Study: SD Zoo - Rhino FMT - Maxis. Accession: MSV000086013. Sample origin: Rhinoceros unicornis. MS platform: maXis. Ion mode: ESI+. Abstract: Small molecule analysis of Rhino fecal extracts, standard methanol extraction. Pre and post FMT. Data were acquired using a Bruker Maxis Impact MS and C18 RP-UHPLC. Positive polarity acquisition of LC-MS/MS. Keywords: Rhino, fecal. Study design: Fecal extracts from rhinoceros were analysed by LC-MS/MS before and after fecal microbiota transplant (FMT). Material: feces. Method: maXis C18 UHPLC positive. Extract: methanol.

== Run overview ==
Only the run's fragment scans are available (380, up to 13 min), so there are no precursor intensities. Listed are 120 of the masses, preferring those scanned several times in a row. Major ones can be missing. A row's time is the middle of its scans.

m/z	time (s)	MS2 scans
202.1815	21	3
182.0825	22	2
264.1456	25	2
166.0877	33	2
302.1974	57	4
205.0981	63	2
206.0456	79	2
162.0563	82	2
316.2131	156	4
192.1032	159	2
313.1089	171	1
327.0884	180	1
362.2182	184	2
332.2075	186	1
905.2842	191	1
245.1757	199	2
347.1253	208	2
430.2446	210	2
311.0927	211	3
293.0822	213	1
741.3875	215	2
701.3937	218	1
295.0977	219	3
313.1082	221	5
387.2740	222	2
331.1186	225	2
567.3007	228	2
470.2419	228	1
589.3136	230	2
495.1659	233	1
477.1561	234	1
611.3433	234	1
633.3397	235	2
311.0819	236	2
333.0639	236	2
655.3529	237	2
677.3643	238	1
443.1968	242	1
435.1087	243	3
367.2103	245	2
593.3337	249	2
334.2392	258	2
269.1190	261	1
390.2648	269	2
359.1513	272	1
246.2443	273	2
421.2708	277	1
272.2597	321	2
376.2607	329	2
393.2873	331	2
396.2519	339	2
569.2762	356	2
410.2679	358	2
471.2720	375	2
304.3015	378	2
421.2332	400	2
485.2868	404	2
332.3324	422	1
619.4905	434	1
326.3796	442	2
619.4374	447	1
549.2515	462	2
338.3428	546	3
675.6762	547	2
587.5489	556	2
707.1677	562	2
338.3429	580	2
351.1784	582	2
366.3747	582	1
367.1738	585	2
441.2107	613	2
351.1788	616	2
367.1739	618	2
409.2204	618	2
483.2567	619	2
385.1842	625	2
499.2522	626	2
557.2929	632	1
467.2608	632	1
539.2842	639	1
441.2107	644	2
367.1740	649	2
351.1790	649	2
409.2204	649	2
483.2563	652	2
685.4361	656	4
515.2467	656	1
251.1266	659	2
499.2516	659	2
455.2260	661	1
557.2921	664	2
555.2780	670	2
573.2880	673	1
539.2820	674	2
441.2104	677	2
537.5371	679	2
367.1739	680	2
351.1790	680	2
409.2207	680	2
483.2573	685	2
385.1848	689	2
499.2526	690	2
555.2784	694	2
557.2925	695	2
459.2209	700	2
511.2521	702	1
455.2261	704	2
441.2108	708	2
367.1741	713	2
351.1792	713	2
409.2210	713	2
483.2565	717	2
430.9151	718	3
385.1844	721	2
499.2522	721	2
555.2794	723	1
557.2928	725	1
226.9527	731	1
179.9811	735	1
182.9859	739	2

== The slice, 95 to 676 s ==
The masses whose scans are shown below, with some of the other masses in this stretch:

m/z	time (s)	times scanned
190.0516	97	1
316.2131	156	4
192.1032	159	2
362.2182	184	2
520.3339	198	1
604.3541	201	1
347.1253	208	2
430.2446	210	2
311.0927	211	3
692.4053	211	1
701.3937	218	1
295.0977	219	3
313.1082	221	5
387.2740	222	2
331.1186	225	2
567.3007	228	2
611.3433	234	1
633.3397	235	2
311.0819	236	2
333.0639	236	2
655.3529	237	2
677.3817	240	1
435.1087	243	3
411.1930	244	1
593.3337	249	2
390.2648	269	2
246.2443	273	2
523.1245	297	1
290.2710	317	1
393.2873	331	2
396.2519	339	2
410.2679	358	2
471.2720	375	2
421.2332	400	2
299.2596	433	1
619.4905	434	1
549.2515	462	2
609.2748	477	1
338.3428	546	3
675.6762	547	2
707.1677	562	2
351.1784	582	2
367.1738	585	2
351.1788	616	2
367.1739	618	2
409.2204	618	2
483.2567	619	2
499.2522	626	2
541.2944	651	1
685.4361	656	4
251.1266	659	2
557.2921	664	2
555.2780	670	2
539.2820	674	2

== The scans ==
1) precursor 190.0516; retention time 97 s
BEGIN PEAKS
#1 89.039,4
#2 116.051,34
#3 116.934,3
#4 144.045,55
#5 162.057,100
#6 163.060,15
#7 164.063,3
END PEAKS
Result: Likely Kynurenic acid, O=C(O)c1cc(=O)c2ccccc2[nH]1 (C10H7NO3, [M+H]+).
Possible structures for C10H7NO3 [M+H]+ (probability): Kynurenic acid, O=C(O)c1cc(=O)c2ccccc2[nH]1 (0.71); 8-hydroxy-2-quinolinecarboxylic acid, O=C(O)c1ccc2cccc(O)c2n1 (0.05); not listed (0.24)
Peaks: 116.051: C8H6N+ loss of C2H2O3; 144.045: C9H6NO+ loss of CH2O2; 162.057: C9H8NO2+ loss of CO

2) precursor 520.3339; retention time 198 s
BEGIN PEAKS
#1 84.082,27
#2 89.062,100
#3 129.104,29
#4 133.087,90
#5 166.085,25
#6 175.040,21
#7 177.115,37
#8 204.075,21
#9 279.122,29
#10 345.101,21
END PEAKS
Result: Tentative composition C22H50NO12+. Likely class: Organooxygen compounds.
Peaks: 89.062: C4H9O2+; 133.087: C6H13O3+; 175.040: C10H7O3+; 177.115: C8H17O4+

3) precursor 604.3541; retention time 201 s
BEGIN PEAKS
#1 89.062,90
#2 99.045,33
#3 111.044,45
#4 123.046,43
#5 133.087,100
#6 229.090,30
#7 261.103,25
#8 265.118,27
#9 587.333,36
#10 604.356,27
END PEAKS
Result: Tentative composition C26H54NO14+. This scan alone may not settle the call.
Peaks: 89.062: C4H9O2+; 99.045: C5H7O2+; 111.044: C6H7O2+; 133.087: C6H13O3+; 587.333: C26H51O14+ loss of NH3; 604.356: C26H54NO14+ precursor

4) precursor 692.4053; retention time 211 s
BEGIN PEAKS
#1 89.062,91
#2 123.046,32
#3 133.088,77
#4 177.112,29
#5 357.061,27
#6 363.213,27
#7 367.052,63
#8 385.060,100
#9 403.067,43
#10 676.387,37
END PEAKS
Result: Small ions: 89.062 C4H9O2+. No confident formula. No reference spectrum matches.

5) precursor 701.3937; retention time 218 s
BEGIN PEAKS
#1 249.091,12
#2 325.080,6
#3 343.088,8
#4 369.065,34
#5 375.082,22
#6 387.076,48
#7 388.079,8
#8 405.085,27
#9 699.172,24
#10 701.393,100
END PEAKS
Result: Candidate ion formulas, none certain: C39H57O11+, score 0.12. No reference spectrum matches.

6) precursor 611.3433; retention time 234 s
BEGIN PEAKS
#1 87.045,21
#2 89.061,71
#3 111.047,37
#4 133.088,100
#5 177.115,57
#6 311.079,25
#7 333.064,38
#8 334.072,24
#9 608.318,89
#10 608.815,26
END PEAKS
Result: Likely formula C33H46N4O7 ([M+H]+, ion C33H47N4O7+). Likely class: Tetrapyrroles and derivatives. This scan alone may not settle the call.
Possible structures for C33H46N4O7 [M+H]+ (probability): CCC1C(C=C2NC(Cc3[nH]c(CC4NC(=O)C(C(C)O)=C4C)c(C)c3CCC(=O)O)=C(CCC(=O)O)C2C)NC(=O)C1C (0.05); CC=C1C(O)NC(Cc2[nH]c(C=c3[nH]c(=C(O)C4NC(=O)C(C)C4CC)c(C)c3CCC(=O)O)c(CCC(=O)O)c2C)C1C (0.05); not listed (0.90)
Peaks: 87.045: C4H7O2+; 111.047: C6H7O2+; 311.079: C15H11N4O4+; 333.064: C17H9N4O4+

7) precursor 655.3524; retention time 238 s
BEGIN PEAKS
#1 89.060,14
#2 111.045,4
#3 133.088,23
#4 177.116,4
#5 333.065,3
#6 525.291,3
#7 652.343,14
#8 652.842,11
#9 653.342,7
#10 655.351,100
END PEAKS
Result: Small ions: 89.060 C4H9O2+. Candidate ion formulas, none certain: C30H55O15+, score 0.23. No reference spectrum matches.

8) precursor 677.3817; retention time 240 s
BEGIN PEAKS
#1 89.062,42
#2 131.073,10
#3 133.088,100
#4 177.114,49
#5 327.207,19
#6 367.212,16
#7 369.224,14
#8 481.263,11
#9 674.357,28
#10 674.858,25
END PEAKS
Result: Small ions: 89.062 C4H9O2+. No confident formula. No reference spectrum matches.

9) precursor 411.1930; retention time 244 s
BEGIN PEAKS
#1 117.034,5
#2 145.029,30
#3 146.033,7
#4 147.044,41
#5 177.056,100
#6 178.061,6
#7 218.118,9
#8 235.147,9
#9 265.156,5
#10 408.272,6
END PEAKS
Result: Likely COc1cc(C=CC(=O)NCCCCNC(=O)C=Cc2ccc(O)cc2)ccc1O (C23H26N2O5, [M+H]+). Likely class: Cinnamic acids and derivatives.
Possible structures for C23H26N2O5 [M+H]+ (probability): COc1cc(C=CC(=O)NCCCCNC(=O)C=Cc2ccc(O)cc2)ccc1O (0.77); not listed (0.23)
Peaks: 117.034: C8H5O+; 145.029: C9H5O2+; 147.044: C9H7O2+ coumaroyl acylium; 177.056: C10H9O3+ feruloyl acylium; 235.147: C13H19N2O2+ (*NCCCCNC(=O)C=Cc1ccc(O)cc1); 265.156: C14H21N2O3+

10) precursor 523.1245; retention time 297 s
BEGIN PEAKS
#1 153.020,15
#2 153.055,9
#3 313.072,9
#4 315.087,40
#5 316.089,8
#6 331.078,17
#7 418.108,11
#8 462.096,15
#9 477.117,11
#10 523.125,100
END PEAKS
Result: Likely formula C27H22O11 ([M+H]+, ion C27H23O11+). This scan alone may not settle the call.
Peaks: 153.020: C7H5O4+; 153.055: C8H9O3+; 313.072: C17H13O6+; 477.117: C26H21O9+ loss of CH2O2; 523.125: C27H23O11+ precursor

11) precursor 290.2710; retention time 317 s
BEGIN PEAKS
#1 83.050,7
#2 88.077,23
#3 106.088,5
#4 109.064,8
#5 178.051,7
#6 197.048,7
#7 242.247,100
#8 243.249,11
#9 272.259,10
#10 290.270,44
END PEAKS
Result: Tentative composition C16H36NO3+. This scan alone may not settle the call.

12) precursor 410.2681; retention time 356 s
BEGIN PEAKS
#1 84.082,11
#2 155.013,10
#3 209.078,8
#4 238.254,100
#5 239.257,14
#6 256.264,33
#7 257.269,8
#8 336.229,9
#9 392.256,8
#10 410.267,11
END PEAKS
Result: Probably LPE O-14:1, C19H40NO6P, as [M+H]+.
Peaks: 84.082: C5H10N+; 238.254: C16H32N+; 256.264: C16H34NO+; 336.229: C16H35NO4P+ loss of C3H6O2; 392.256: C19H39NO5P+ loss of H2O; 410.267: C19H41NO6P+ precursor

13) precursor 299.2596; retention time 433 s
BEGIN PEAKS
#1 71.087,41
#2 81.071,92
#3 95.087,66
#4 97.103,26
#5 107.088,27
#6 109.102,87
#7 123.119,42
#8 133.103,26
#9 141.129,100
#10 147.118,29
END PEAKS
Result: [M+H]+ of C18H34O3; best candidate, uncertain: 10-Oxooctadecanoic acid, CCCCCCCCC(=O)CCCCCCCCC(=O)O.
Possible structures for C18H34O3 [M+H]+ (probability): 10-Oxooctadecanoic acid, CCCCCCCCC(=O)CCCCCCCCC(=O)O (0.65); not listed (0.35)
Peaks: 71.087: C5H11+; 81.071: C6H9+; 95.087: C7H11+; 97.103: C7H13+; 107.088: C8H11+; 109.102: C8H13+; 123.119: C9H15+; 133.103: C10H13+; 141.129: C9H17O+; 147.118: C11H15+

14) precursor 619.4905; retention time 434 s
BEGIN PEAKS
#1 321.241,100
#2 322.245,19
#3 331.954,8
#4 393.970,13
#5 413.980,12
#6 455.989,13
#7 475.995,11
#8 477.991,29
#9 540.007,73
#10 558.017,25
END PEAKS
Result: Comes out with scan 13, and together they fit one molecule, C18H34O3, as [M+H]+ there and [2M+Na]+ here. That would make the ion C36H68NaO6+.

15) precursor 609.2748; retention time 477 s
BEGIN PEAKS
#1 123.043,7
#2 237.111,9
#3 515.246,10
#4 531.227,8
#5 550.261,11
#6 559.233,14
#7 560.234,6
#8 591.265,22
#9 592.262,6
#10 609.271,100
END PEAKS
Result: Tentative composition C35H37N4O6+. This scan alone may not settle the call.
Peaks: 531.227: C29H31N4O6+ loss of C6H6; 591.265: C35H35N4O5+ loss of H2O; 609.271: C35H37N4O6+ precursor

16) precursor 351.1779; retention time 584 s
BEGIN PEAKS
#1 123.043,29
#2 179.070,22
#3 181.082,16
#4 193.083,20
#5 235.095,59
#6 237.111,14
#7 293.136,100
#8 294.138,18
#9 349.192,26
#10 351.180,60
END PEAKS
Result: Likely formula C17H28O6 ([M+Na]+, ion C17H28NaO6+).
Peaks: 235.095: C11H16NaO4+; 293.136: C14H22NaO5+ loss of C3H6O; 351.180: C17H28NaO6+ precursor

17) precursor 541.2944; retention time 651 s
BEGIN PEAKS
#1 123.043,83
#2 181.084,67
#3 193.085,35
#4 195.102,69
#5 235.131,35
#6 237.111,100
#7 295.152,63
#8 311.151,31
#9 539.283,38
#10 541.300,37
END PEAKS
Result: Candidate ion formulas, none certain: C27H45N2O7S+, score 0.12. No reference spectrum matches.

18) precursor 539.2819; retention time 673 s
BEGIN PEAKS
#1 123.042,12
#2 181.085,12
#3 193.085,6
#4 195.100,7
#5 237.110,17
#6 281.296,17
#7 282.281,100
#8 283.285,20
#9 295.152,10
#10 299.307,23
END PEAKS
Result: Candidate ion formulas, none certain: C27H43N2O7S+, score 0.10. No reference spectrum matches.

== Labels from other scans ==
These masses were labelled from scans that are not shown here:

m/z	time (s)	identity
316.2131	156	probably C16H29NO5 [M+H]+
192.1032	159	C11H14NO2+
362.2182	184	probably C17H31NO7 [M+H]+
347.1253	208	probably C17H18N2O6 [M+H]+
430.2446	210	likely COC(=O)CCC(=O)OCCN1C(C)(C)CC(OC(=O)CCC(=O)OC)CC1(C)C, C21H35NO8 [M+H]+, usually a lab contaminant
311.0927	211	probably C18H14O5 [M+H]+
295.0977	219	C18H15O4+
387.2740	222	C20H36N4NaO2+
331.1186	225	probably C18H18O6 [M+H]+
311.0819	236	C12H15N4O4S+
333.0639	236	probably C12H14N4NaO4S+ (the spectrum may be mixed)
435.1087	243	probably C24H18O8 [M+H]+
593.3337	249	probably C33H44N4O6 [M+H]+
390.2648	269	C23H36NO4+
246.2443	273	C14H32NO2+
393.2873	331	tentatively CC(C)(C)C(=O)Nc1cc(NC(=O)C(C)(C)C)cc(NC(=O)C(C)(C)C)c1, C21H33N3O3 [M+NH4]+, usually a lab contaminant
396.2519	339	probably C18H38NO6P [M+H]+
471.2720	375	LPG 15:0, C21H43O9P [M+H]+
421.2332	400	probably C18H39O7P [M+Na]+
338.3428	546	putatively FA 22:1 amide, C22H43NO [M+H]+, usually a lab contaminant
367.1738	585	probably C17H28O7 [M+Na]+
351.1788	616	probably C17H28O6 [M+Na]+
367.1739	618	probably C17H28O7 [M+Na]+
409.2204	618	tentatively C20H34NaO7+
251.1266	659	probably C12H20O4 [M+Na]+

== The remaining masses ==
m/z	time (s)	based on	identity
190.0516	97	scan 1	likely Kynurenic acid, C10H7NO3 [M+H]+
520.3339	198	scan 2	tentatively C22H50NO12+
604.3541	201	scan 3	tentatively C26H54NO14+
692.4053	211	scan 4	not assigned
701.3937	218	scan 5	not assigned
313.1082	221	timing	probably [M+H-H2O]+ of the molecule that gives 331.1186 (C18H18O6)
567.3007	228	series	probably an ethoxylated polymer, one of a series with steps of C2H4O
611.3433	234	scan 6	probably C33H46N4O7 [M+H]+
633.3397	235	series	probably an ethoxylated polymer, one of a series with steps of C2H4O
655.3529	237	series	probably an ethoxylated polymer, one of a series with steps of C2H4O
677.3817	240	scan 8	not assigned
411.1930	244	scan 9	likely COc1cc(C=CC(=O)NCCCCNC(=O)C=Cc2ccc(O)cc2)ccc1O, C23H26N2O5 [M+H]+
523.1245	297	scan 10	probably C27H22O11 [M+H]+
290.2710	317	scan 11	tentatively C16H36NO3+
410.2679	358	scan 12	likely LPE O-14:1, C19H40NO6P [M+H]+
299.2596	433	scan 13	tentatively 10-Oxooctadecanoic acid, C18H34O3 [M+H]+
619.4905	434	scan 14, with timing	probably [2M+Na]+ of the molecule that gives 299.2596 (tentatively 10-Oxooctadecanoic acid)
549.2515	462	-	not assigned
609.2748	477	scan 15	tentatively C35H37N4O6+
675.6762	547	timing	probably [2M+H]+ of the molecule that gives 338.3428 (putatively FA 22:1 amide), usually a lab contaminant
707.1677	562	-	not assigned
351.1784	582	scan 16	probably C17H28O6 [M+Na]+
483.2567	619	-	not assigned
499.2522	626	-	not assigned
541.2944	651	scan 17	not assigned
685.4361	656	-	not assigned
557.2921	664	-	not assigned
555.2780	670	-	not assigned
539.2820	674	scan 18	not assigned

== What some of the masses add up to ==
- At 225 s, 2 masses probably come from one molecule, C18H18O6: 331.1186 [M+H]+ and 313.1082 [M+H-H2O]+.
- At 433 s, 2 masses probably come from one molecule, tentatively 10-Oxooctadecanoic acid (C18H34O3): 299.2596 [M+H]+ and 619.4905 [2M+Na]+.
- At 546 s, 2 masses probably come from one molecule, putatively FA 22:1 amide (C22H43NO), usually a lab contaminant: 338.3428 [M+H]+ and 675.6762 [2M+H]+.